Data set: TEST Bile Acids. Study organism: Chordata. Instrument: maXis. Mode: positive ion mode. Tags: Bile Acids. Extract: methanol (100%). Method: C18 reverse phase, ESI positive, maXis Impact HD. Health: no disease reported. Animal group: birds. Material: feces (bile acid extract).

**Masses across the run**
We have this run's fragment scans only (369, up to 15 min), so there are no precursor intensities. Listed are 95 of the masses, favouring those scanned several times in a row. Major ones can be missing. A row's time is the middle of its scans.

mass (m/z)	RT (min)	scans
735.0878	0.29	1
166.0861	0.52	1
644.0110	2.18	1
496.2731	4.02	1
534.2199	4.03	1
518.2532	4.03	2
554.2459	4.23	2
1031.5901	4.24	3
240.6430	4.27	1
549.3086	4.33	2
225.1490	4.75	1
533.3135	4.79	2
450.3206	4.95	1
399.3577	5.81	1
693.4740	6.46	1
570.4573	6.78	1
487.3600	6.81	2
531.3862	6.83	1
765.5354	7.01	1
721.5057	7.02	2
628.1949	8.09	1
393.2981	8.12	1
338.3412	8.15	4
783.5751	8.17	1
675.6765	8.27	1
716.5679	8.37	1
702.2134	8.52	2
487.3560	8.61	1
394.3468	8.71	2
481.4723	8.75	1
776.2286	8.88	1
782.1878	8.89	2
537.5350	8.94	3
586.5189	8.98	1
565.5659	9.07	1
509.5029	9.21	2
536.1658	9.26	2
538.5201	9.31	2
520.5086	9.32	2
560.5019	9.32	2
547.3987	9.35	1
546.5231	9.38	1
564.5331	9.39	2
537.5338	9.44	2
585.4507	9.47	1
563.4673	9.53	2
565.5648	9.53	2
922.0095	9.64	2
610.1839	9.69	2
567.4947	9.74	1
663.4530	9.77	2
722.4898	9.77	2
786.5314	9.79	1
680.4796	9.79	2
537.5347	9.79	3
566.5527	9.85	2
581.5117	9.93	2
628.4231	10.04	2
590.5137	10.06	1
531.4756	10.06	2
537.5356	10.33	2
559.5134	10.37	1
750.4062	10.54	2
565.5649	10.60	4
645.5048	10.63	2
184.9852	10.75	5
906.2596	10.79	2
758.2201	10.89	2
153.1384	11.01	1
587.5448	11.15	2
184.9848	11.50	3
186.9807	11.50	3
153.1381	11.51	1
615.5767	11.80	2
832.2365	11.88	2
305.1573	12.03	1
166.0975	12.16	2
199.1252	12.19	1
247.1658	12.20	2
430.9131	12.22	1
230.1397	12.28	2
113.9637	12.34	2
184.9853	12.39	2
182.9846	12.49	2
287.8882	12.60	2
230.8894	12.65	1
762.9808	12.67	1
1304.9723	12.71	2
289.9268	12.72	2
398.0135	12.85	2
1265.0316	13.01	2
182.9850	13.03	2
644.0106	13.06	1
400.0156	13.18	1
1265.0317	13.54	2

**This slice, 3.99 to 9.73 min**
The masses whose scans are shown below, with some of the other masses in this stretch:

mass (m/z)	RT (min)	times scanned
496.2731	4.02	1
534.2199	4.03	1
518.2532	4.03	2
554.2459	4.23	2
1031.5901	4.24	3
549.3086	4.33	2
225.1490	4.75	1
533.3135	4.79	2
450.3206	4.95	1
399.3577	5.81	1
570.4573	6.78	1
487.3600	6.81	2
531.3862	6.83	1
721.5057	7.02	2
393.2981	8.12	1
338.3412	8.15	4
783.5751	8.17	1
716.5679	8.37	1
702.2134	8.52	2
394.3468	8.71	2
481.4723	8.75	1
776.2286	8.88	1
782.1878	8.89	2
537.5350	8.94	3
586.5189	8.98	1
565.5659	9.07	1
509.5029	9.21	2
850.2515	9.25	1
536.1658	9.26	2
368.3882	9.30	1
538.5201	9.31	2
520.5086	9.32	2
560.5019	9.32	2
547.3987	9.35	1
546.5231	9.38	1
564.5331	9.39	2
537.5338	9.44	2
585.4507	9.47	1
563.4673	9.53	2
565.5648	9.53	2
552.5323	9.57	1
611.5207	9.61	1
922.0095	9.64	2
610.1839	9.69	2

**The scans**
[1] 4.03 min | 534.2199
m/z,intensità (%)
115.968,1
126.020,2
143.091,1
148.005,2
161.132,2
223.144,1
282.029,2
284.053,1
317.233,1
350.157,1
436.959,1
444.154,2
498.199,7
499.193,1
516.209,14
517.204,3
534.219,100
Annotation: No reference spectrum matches. No confident formula. Mass differences fit H2O to 516.209, 2 H2O to 498.199. Low-mass fragments fit 161.132 C12H17+.

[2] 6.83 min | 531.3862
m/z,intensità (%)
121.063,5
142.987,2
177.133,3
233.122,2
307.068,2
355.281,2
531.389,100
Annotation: Composition C27H56NaO8+; not identified further. Another ion of the same compound would help confirm this.

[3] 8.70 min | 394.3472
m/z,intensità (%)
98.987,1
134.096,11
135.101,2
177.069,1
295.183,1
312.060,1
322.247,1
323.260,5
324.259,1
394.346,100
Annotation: [M+H]+ of C28H43N; best candidate, uncertain: DODPA, CC(C)(C)CC(C)(C)c1ccc(Nc2ccc(C(C)(C)CC(C)(C)C)cc2)cc1. Class: Benzene and substituted derivatives.
Structure candidates for C28H43N [M+H]+, most likely first: DODPA, CC(C)(C)CC(C)(C)c1ccc(Nc2ccc(C(C)(C)CC(C)(C)C)cc2)cc1: 0.70; CCCCCC(C)(C)c1ccc(Nc2ccc(C(C)(C)CCCCC)cc2)cc1: 0.12; CCC(C)(C)C(C)(C)c1ccc(Nc2ccc(C(C)(C)C(C)(C)CC)cc2)cc1: 0.04; other: 0.14
Fragment ions: 134.096 C9H12N+; 323.260 C23H33N+•; 394.346 C28H44N+ (precursor)

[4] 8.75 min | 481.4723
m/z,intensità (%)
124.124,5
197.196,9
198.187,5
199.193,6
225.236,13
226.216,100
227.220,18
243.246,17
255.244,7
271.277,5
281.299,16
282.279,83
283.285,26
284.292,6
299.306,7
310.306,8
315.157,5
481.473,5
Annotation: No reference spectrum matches. Formula candidates: C30H61N2O2+ 0.45.

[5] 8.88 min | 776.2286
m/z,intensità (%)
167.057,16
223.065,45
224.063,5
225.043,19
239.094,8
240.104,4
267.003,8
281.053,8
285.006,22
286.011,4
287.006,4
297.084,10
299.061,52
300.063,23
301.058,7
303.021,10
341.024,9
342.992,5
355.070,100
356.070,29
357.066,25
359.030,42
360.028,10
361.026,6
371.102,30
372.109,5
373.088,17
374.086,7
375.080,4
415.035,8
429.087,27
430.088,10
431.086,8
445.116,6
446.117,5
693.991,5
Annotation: Likely siloxane background ion.

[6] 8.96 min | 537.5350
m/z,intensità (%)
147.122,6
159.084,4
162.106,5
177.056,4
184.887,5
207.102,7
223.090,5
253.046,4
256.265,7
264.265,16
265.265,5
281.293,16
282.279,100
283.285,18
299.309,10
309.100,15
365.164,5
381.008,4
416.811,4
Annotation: Likely formula C34H68N2O2 ([M+H]+, ion C34H69N2O2+). A better scan would help confirm this.
Structure candidates for C34H68N2O2 [M+H]+, most likely first: N-[2-(hexadecanoylamino)ethyl]hexadecanamide, CCCCCCCCCCCCCCCC(=O)NCCNC(=O)CCCCCCCCCCCCCCC: 0.41; 2-hexyl-N-[2-(2-hexyldecanoylamino)ethyl]decanamide, CCCCCCCCC(CCCCCC)C(=O)NCCNC(=O)C(CCCCCC)CCCCCCCC: 0.04; other: 0.55
Fragment ions: 282.279 C18H36NO+

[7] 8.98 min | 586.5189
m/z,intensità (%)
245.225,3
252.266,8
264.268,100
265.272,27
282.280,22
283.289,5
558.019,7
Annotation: Likely formula C38H67NO3 ([M+H]+, ion C38H68NO3+). Class: Sphingolipids. A better scan would help confirm this.
Fragment ions: 264.268 C18H34N+; 282.280 C18H36NO+

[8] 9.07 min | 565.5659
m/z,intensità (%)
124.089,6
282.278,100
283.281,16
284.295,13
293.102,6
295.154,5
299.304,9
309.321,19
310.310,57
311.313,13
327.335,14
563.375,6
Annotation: Ion formula probably C36H73N2O2+. This spectrum alone may not be enough to confirm it.
Structure candidates for C36H72N2O2 [M+H]+, most likely first: N-[2-(hexadecanoylamino)ethyl]octadecanamide, CCCCCCCCCCCCCCCCCC(=O)NCCNC(=O)CCCCCCCCCCCCCCC: 0.38; other: 0.62
Fragment ions: 282.278 C18H36NO+; 284.295 C18H38NO+; 299.304 C18H39N2O+; 310.310 C20H40NO+

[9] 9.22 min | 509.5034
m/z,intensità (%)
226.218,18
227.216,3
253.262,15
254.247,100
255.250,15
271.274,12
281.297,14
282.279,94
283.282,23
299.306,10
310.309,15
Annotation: Tentatively N-[2-(tetradecanoylamino)ethyl]hexadecanamide, CCCCCCCCCCCCCCCC(=O)NCCNC(=O)CCCCCCCCCCCCC or a related isomer (C32H64N2O2, [M+H]+). Class: Fatty Acyls.
Fragment ions: 254.247 C16H32NO+; 271.274 C16H35N2O+; 282.279 C18H36NO+; 299.306 C18H39N2O+; 310.309 C20H40NO+

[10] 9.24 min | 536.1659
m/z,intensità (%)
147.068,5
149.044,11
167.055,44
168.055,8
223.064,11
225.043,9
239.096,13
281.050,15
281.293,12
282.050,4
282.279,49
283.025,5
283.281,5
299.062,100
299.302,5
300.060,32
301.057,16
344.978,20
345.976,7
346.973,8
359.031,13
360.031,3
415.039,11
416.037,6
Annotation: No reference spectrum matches. No confident formula. Low-mass fragments fit 168.055 C10H6N3+, 149.044 C5H9O5+.

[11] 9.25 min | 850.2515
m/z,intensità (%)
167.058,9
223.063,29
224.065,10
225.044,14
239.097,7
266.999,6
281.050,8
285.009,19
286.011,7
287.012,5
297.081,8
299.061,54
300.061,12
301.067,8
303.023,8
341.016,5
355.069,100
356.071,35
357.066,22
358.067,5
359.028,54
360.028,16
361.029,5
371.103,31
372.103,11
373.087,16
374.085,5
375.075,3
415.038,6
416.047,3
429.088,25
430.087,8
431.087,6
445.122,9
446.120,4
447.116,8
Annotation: Likely siloxane background ion.

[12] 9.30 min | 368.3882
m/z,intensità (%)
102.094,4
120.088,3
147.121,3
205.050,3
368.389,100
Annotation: Ion formula probably C24H50NO+. A better scan would help confirm this.

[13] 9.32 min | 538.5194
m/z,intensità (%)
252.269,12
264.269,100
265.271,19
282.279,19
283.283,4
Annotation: [M+H]+ of Cer 18:1;O2/16:0, C34H67NO3 (rule-based lipid annotation).
Fragment ions: 252.269 C17H34N+; 264.269 C18H34N+; 282.279 C18H36NO+

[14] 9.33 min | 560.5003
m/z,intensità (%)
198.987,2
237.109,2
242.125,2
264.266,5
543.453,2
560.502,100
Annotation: Elutes with scan 13, and the two masses fit one molecule, C34H67NO3, as [M+H]+ there and [M+Na]+ here. So this ion is probably C34H67NNaO3+.

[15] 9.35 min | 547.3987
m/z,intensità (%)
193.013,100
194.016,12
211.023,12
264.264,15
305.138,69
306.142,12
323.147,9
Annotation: Likely formula C33H54O6 ([M+H]+, ion C33H55O6+). Class: Benzene and substituted derivatives.
Structure candidates for C33H54O6 [M+H]+, most likely first: Tris(2-ethylhexyl)trimellitate, CCCCC(CC)COC(=O)c1ccc(C(=O)OCC(CC)CCCC)c(C(=O)OCC(CC)CCCC)c1: 0.27; trioctyl benzene-1,2,4-tricarboxylate, CCCCCCCCOC(=O)c1ccc(C(=O)OCCCCCCCC)c(C(=O)OCCCCCCCC)c1: 0.19; tris(6-methylheptyl) benzene-1,2,4-tricarboxylate, CC(C)CCCCCOC(=O)c1ccc(C(=O)OCCCCCC(C)C)c(C(=O)OCCCCCC(C)C)c1: 0.05; trioctan-2-yl benzene-1,2,4-tricarboxylate, CCCCCCC(C)OC(=O)c1ccc(C(=O)OC(C)CCCCCC)c(C(=O)OC(C)CCCCCC)c1: 0.04; other: 0.45
Fragment ions: 193.013 C9H5O5+; 211.023 C9H7O6+; 305.138 C17H21O5+

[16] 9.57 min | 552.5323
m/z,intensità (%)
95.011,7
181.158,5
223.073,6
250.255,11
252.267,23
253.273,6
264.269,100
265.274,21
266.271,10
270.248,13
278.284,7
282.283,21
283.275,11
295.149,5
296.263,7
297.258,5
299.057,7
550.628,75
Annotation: Likely formula C35H69NO3 ([M+H]+, ion C35H70NO3+).

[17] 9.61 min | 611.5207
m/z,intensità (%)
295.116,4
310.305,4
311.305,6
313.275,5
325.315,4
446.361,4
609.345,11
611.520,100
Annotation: Likely siloxane background ion. A better scan would help confirm this.

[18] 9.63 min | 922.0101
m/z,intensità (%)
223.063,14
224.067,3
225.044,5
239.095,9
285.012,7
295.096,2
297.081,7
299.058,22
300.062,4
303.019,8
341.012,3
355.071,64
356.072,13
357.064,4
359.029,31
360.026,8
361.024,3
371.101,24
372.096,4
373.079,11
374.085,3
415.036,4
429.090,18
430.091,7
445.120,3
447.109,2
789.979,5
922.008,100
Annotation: Likely siloxane background ion.

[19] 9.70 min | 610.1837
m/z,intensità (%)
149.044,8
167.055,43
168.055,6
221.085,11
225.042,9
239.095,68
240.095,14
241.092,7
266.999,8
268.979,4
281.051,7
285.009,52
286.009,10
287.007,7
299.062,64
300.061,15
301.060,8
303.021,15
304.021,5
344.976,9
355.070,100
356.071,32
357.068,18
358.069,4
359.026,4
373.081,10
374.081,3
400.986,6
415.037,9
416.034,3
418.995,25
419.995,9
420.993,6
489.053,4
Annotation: Likely siloxane background ion. A better scan would help confirm this.

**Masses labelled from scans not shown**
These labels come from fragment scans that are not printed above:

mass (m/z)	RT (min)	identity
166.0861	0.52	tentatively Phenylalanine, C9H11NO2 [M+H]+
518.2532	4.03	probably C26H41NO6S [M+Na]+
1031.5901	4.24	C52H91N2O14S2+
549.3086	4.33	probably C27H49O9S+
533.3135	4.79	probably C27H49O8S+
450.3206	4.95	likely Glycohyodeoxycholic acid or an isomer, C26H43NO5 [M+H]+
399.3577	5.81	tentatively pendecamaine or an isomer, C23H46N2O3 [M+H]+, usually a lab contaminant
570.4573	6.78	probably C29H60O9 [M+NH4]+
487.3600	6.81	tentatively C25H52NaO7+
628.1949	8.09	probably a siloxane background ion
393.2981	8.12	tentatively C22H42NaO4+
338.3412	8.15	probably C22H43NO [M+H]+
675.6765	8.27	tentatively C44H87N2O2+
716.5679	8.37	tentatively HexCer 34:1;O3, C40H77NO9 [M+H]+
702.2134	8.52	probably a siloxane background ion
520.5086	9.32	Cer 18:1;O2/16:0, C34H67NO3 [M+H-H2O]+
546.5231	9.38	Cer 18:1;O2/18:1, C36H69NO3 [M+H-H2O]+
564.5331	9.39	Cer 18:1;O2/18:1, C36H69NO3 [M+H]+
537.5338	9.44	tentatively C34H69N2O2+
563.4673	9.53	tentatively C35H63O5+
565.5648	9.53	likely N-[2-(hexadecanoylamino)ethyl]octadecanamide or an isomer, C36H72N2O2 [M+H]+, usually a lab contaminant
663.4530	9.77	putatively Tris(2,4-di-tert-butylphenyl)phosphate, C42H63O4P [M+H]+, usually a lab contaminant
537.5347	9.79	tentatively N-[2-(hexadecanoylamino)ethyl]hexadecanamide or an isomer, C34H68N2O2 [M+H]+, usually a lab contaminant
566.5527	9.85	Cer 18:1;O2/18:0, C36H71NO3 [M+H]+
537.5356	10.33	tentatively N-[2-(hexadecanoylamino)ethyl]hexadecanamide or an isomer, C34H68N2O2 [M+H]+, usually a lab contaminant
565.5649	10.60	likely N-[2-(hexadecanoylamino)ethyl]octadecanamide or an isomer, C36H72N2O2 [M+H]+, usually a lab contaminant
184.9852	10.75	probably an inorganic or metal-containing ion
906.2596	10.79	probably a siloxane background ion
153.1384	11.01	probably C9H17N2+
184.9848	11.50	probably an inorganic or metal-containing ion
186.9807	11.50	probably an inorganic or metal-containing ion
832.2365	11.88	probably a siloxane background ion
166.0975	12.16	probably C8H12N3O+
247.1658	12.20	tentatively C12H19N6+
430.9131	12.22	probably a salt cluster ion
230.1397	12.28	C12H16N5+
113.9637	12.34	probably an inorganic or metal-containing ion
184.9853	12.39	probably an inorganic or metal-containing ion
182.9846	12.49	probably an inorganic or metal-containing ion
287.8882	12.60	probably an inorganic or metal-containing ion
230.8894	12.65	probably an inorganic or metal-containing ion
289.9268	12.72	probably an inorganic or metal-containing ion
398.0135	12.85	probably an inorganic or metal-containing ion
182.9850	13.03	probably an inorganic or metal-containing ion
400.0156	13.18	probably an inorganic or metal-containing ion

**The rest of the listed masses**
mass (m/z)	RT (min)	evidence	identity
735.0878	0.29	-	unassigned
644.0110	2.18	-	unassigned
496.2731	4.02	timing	probably [M+H]+ of the molecule that gives 518.2532 (C26H41NO6S)
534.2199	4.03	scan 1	unassigned
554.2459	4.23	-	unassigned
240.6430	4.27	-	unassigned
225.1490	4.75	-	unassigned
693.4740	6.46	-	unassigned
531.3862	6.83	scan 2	probably C27H56NaO8+
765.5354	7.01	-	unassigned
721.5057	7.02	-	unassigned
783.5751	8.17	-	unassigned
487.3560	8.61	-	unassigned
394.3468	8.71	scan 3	tentatively DODPA, C28H43N [M+H]+, usually a lab contaminant
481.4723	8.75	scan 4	unassigned
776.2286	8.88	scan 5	probably a siloxane background ion
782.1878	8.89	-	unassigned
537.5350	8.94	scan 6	probably C34H68N2O2 [M+H]+
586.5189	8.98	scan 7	probably C38H67NO3 [M+H]+
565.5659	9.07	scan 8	tentatively C36H73N2O2+
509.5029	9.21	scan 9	tentatively N-[2-(tetradecanoylamino)ethyl]hexadecanamide or an isomer, C32H64N2O2 [M+H]+, usually a lab contaminant
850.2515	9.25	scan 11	probably a siloxane background ion
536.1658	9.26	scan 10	unassigned
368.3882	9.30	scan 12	tentatively C24H50NO+
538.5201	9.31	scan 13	Cer 18:1;O2/16:0, C34H67NO3 [M+H]+
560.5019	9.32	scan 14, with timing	probably [M+Na]+ of the molecule that gives 538.5201 (Cer 18:1;O2/16:0)
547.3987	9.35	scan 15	probably C33H54O6 [M+H]+
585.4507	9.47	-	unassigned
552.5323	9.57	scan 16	probably C35H69NO3 [M+H]+
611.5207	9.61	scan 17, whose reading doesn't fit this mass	unassigned
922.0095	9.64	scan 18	probably a siloxane background ion
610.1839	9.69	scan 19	probably a siloxane background ion
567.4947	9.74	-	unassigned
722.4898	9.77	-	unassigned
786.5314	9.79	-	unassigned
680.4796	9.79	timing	probably [M+NH4]+ of the molecule that gives 663.4530 (putatively Tris(2,4-di-tert-butylphenyl)phosphate), usually a lab contaminant
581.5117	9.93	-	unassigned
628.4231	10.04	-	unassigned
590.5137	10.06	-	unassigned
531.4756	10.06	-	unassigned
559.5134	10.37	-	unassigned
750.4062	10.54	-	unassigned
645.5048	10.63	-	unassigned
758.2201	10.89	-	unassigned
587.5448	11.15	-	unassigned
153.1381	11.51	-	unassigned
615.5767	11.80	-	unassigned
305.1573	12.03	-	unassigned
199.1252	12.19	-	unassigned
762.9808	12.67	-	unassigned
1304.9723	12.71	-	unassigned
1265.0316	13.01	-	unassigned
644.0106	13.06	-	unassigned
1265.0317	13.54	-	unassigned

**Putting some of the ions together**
- At 4.03 min, 2 masses probably come from one molecule, C26H41NO6S: 518.2532 [M+Na]+ and 496.2731 [M+H]+.
- At 9.31 min, 2 masses probably come from one molecule, Cer 18:1;O2/16:0 (C34H67NO3): 538.5201 [M+H]+ and 560.5019 [M+Na]+.
- At 9.77 min, 2 masses probably come from one molecule, putatively Tris(2,4-di-tert-butylphenyl)phosphate (C42H63O4P), usually a lab contaminant: 663.4530 [M+H]+ and 680.4796 [M+NH4]+.